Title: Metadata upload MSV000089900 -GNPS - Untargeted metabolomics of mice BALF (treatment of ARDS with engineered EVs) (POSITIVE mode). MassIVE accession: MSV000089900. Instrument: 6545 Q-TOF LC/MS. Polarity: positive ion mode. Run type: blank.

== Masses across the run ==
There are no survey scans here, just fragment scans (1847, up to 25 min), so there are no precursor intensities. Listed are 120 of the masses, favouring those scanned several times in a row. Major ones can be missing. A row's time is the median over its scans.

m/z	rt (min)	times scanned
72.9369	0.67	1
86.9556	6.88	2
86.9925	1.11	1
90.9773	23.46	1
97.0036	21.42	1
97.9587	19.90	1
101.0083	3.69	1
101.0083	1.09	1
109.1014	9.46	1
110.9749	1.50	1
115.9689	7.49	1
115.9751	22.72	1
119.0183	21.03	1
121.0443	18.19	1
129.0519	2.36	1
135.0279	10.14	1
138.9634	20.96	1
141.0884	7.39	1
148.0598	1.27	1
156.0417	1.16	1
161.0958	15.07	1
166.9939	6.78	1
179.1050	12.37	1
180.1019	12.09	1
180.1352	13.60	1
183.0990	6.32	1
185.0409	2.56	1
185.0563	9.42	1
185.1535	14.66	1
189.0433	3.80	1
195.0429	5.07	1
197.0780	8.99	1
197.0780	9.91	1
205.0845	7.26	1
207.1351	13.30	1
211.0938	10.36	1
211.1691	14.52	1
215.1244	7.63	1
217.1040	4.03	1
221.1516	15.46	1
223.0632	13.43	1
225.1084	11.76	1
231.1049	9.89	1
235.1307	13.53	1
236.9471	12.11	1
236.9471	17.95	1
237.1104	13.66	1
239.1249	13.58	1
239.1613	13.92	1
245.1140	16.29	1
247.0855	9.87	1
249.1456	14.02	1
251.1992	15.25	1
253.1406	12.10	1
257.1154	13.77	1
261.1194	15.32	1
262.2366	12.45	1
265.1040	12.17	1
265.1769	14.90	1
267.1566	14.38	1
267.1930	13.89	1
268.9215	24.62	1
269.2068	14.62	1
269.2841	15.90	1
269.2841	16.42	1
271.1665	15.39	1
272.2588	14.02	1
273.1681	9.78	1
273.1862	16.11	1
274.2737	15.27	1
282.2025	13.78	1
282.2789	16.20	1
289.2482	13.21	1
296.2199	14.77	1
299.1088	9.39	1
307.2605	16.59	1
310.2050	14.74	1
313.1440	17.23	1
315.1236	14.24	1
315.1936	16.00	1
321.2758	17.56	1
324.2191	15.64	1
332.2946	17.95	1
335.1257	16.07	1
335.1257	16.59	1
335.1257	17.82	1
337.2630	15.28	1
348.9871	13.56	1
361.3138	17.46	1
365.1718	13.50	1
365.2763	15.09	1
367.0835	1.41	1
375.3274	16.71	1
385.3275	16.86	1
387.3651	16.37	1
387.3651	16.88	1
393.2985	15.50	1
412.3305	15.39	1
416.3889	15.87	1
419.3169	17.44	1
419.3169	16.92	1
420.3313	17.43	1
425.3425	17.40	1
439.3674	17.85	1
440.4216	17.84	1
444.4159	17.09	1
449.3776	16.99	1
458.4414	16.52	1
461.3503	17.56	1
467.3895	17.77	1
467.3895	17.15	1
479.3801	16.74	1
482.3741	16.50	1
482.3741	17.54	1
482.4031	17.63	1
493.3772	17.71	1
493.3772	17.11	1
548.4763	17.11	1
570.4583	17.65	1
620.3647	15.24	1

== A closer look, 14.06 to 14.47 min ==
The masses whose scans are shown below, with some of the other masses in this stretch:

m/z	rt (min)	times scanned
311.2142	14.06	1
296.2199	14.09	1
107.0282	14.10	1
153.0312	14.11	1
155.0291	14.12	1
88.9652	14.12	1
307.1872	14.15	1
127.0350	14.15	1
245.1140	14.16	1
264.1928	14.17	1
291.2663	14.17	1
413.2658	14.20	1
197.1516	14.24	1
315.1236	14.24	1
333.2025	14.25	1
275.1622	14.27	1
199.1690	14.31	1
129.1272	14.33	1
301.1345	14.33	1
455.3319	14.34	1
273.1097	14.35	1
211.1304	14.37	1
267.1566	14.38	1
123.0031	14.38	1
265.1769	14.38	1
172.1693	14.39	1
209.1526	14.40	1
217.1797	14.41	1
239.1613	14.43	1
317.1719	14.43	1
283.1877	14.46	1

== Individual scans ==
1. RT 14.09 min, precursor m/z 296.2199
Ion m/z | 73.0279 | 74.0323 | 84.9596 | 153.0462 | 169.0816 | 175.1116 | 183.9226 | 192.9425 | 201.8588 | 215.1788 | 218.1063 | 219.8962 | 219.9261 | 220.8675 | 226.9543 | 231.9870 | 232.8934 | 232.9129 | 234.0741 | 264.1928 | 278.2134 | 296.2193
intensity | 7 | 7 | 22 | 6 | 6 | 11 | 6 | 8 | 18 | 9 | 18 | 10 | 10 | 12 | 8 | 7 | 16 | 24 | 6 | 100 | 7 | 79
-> Mass differences fit CH4O to 264.1928.

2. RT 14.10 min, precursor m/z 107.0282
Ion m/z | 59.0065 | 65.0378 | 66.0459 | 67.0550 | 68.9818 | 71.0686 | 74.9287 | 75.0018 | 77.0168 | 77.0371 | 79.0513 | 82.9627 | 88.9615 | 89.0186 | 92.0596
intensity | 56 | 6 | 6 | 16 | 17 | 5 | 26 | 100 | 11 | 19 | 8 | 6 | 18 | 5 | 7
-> Mass differences fit CH2O to 77.0168, CH4O to 75.0018.

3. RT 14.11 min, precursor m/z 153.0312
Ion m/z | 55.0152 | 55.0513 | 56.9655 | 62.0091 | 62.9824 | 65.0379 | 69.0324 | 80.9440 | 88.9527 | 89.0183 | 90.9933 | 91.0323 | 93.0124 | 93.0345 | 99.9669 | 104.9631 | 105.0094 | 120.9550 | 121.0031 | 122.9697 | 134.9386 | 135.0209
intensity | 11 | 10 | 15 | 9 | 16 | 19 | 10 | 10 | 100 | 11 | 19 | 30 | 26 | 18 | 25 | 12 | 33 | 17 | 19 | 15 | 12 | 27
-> Mass differences fit H2O to 135.0209.

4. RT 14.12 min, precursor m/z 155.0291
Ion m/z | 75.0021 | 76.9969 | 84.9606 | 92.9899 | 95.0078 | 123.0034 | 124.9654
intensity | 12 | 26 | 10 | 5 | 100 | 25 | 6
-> Mass differences fit CH4O to 123.0034, C2H4O2 to 95.0078.

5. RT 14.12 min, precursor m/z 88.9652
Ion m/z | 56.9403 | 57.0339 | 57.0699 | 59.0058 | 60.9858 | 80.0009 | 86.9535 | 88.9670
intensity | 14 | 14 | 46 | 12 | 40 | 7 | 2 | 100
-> Reads as inorganic or metal-containing ion. Confidence 0.80.

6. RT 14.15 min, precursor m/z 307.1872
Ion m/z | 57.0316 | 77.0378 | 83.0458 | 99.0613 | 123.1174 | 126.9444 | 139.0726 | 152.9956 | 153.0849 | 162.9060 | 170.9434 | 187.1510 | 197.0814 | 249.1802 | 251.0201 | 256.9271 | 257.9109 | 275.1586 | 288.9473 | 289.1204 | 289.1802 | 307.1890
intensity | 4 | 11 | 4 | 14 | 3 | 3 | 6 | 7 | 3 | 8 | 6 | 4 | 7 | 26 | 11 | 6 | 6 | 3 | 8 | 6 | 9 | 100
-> Mass differences fit CH4O to 275.1586.

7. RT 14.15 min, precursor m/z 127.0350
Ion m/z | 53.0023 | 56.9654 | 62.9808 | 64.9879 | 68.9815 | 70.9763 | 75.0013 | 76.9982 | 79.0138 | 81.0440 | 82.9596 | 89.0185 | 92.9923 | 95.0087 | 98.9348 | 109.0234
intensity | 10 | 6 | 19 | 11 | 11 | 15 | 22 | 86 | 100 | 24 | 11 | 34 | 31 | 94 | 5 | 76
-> Reads as magnesium adduct ion (MgC3H7N2O2+). Confidence 0.71.

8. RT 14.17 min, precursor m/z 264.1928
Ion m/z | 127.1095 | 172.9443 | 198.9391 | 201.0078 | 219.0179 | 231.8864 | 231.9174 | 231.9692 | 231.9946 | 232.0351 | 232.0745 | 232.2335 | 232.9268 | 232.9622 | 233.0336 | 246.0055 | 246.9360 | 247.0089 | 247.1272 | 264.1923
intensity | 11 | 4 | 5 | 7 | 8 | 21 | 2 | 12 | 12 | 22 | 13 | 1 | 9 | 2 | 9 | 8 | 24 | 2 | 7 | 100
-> Best ion formula, uncertain: C14H27NNaO2+. This ion alone may not settle the call.

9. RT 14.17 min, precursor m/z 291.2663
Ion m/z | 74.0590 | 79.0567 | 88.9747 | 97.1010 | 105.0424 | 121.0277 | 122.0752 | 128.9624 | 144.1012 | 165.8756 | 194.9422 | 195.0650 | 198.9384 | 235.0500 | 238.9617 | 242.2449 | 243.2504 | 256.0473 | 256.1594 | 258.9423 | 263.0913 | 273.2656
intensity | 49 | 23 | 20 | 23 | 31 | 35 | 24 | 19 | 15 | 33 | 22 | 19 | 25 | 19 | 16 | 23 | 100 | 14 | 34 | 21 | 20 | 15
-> No annotation.

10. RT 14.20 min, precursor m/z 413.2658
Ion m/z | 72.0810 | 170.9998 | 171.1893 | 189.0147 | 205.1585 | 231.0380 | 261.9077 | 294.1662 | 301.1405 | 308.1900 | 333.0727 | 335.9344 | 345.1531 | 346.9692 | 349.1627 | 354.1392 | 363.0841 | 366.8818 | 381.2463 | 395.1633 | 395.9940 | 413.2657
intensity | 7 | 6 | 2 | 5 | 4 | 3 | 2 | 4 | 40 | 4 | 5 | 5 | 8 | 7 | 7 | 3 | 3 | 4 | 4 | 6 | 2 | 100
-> [M+Na]+ of C24H38O4; a weak lead is Diisooctyl phthalate, CC(C)CCCCCOC(=O)c1ccccc1C(=O)OCCCCCC(C)C or something close to it.

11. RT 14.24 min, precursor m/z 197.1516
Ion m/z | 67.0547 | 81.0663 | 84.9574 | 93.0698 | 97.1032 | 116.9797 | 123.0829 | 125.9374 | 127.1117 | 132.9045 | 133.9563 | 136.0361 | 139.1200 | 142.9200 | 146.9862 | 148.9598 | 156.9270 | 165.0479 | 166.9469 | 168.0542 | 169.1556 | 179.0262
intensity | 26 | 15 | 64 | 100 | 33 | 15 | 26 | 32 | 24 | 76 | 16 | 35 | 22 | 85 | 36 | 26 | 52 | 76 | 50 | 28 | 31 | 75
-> Best ion formula, uncertain: C12H21O2+. This scan alone may not settle the call. Some main peaks are unassigned, so the spectrum may be mixed.

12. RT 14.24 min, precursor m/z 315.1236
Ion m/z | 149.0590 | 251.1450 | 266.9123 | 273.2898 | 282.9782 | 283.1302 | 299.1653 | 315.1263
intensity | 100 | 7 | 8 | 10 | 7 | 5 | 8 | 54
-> C18H19O5+; most likely C18H18O5 as [M+H]+. No structure assigned. This scan alone may not settle the call. Confidence 0.74.
Structure candidates for C18H18O5 [M+H]+, most likely first:
  Diethylene glycol dibenzoate, O=C(OCCOCCOC(=O)c1ccccc1)c1ccccc1, p=0.26
  none of these, p=0.74
Peak assignments:
  315.1263 = precursor
  149.0590 = C9H9O2+

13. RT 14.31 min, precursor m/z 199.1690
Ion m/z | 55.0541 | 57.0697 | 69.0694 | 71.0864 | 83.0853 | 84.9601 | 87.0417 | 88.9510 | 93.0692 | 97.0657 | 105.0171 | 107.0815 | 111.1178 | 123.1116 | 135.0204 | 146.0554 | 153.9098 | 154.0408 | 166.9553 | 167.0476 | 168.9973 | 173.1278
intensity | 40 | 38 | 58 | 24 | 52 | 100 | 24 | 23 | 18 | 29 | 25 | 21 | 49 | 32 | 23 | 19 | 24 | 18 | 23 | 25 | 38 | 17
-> Best ion formula, uncertain: C12H23O2+. Some main peaks are unassigned, so the spectrum may be mixed.

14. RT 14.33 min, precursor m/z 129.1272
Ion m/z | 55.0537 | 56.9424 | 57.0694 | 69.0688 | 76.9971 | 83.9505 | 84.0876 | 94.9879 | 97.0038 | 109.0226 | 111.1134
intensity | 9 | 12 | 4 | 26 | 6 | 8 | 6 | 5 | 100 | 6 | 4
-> C8H17O+; most likely C8H16O as [M+H]+. No structure assigned. Some main peaks are unassigned, so the spectrum may be mixed.

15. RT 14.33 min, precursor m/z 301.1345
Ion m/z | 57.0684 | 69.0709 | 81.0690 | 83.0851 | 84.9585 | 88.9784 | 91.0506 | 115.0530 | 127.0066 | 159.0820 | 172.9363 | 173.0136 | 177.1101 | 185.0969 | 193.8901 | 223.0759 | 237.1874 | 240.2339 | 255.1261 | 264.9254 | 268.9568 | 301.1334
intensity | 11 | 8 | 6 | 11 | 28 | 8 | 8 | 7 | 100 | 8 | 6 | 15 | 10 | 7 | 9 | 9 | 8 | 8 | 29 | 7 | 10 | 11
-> Mass differences fit CH2O2 to 255.1261.

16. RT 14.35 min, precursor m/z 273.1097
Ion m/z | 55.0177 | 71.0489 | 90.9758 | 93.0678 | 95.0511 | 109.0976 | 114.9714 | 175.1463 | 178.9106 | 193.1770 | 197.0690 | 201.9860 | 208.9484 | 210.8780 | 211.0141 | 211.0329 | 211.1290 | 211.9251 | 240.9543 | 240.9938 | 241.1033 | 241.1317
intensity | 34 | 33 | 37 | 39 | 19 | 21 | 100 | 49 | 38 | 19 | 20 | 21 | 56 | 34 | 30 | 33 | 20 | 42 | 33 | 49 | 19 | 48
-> Not annotated.

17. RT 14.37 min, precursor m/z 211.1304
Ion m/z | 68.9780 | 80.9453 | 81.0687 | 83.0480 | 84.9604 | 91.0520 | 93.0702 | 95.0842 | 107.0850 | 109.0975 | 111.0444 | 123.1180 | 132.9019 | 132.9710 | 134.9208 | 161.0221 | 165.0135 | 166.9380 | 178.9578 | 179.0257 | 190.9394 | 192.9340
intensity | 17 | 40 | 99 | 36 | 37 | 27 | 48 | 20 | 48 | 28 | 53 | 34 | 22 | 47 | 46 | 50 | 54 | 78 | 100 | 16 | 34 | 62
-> No confident match or formula.

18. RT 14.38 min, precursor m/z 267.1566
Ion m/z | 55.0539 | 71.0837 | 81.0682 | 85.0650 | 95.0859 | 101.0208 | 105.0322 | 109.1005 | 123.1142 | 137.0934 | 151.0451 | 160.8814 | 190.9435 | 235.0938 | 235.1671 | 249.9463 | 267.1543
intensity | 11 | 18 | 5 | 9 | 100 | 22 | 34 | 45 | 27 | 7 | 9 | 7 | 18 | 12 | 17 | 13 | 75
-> Best ion formula, uncertain: C13H24NaO4+. This ion alone may not settle the call. Confidence 0.75.
Peak assignments:
  267.1543 = precursor
  137.0934 = C7H14NaO+
  101.0208 = C2H6NaO3+
  95.0859 = C7H11+
  85.0650 = C5H9O+
  71.0837 = C5H11+
  55.0539 = C4H7+

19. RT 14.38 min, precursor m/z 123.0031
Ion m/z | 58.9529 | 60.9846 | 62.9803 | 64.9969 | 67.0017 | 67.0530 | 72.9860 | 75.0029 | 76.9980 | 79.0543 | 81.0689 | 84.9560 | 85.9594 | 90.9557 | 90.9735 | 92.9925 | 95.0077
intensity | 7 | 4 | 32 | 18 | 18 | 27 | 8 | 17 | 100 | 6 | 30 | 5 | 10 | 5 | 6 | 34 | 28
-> Reads as inorganic or metal-containing ion. This scan alone may not settle the call. Confidence 0.66.

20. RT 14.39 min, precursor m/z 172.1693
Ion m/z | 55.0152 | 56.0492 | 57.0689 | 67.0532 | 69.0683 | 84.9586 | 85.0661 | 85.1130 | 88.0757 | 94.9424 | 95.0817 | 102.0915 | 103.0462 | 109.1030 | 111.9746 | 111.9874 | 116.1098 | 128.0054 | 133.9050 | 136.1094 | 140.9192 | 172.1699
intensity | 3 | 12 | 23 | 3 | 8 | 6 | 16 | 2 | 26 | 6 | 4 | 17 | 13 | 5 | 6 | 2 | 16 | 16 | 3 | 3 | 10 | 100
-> C10H22NO+; most likely C10H21NO as [M+H]+. No structure assigned. Confidence 0.91.
Structure candidates for C10H21NO [M+H]+, most likely first:
  Decanamide, CCCCCCCCCC(N)=O, p=0.34
  none of these, p=0.66
Peak assignments:
  172.1699 = precursor
  109.1030 = C8H13+
  102.0915 = C5H12NO+ (C5H10 lost)
  88.0757 = C4H10NO+ (C6H12 lost)
  85.0661 = C5H9O+ (C5H13N lost)
  69.0683 = C5H9+
  67.0532 = C5H7+
  57.0689 = C4H9+
  56.0492 = C3H6N+

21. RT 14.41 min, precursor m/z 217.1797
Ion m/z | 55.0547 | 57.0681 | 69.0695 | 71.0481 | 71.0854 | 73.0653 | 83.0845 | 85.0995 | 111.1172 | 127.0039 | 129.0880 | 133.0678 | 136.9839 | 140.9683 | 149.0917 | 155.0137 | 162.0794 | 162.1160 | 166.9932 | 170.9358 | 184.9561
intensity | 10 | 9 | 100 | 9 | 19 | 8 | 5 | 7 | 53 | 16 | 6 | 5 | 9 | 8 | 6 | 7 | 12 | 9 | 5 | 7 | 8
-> C12H25O3+; most likely C12H24O3 as [M+H]+. No structure assigned. Confidence 0.79.
Structure candidates for C12H24O3 [M+H]+, most likely first:
  CC(C)C(=O)OCC(C)(C)C(O)C(C)C, p=0.19
  10-hydroxydecyl acetate, CC(=O)OCCCCCCCCCCO, p=0.04
  none of these, p=0.77
Peak assignments:
  111.1172 = C8H15+
  85.0995 = C6H13+
  83.0845 = C6H11+
  73.0653 = C4H9O+
  71.0854 = C5H11+
  71.0481 = C4H7O+
  69.0695 = C5H9+
  57.0681 = C4H9+
  55.0547 = C4H7+

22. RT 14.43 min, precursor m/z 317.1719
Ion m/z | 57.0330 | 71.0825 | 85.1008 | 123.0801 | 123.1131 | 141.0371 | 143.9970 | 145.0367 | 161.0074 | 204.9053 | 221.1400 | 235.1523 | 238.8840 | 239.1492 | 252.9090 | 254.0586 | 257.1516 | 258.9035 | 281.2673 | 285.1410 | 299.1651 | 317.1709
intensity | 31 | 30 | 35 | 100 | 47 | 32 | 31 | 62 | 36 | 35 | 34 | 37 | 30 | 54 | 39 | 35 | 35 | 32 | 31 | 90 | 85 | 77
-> Mass differences fit C2H4O2 to 257.1516.

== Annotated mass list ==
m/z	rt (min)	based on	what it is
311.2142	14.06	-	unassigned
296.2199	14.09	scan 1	unassigned
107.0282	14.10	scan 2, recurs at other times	unassigned (perhaps background, or a peak's tail)
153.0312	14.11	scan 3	unassigned
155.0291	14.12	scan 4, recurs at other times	unassigned (perhaps background, or a peak's tail)
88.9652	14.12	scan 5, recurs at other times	probably an inorganic or metal-containing ion (perhaps background, or a peak's tail)
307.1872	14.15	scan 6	unassigned
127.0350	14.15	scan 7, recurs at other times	probably a magnesium adduct ion (perhaps background, or a peak's tail)
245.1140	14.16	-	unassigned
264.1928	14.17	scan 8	tentatively C14H27NNaO2+
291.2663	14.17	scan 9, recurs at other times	unassigned (perhaps background, or a peak's tail)
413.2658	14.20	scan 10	tentatively Diisooctyl phthalate or an isomer, C24H38O4 [M+Na]+, usually a lab contaminant
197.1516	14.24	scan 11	tentatively C12H21O2+ (the spectrum may be mixed)
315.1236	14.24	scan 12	probably C18H18O5 [M+H]+
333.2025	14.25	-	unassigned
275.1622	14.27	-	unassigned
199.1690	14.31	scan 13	tentatively C12H23O2+ (the spectrum may be mixed)
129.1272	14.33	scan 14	probably C8H16O [M+H]+ (the spectrum may be mixed)
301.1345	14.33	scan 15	unassigned
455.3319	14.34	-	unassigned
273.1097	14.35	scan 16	unassigned
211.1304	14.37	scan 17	unassigned
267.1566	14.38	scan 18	tentatively C13H24NaO4+
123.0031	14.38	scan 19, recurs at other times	probably an inorganic or metal-containing ion (perhaps background, or a peak's tail)
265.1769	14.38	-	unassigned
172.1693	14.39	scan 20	probably C10H21NO [M+H]+
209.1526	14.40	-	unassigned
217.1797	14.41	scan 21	probably C12H24O3 [M+H]+
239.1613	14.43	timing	probably [M+Na]+ of the molecule that gives 217.1797 (C12H24O3)
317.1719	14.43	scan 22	unassigned
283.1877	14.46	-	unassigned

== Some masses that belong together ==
- At 14.41 min, 2 masses probably come from one molecule, C12H24O3: 217.1797 [M+H]+ and 239.1613 [M+Na]+.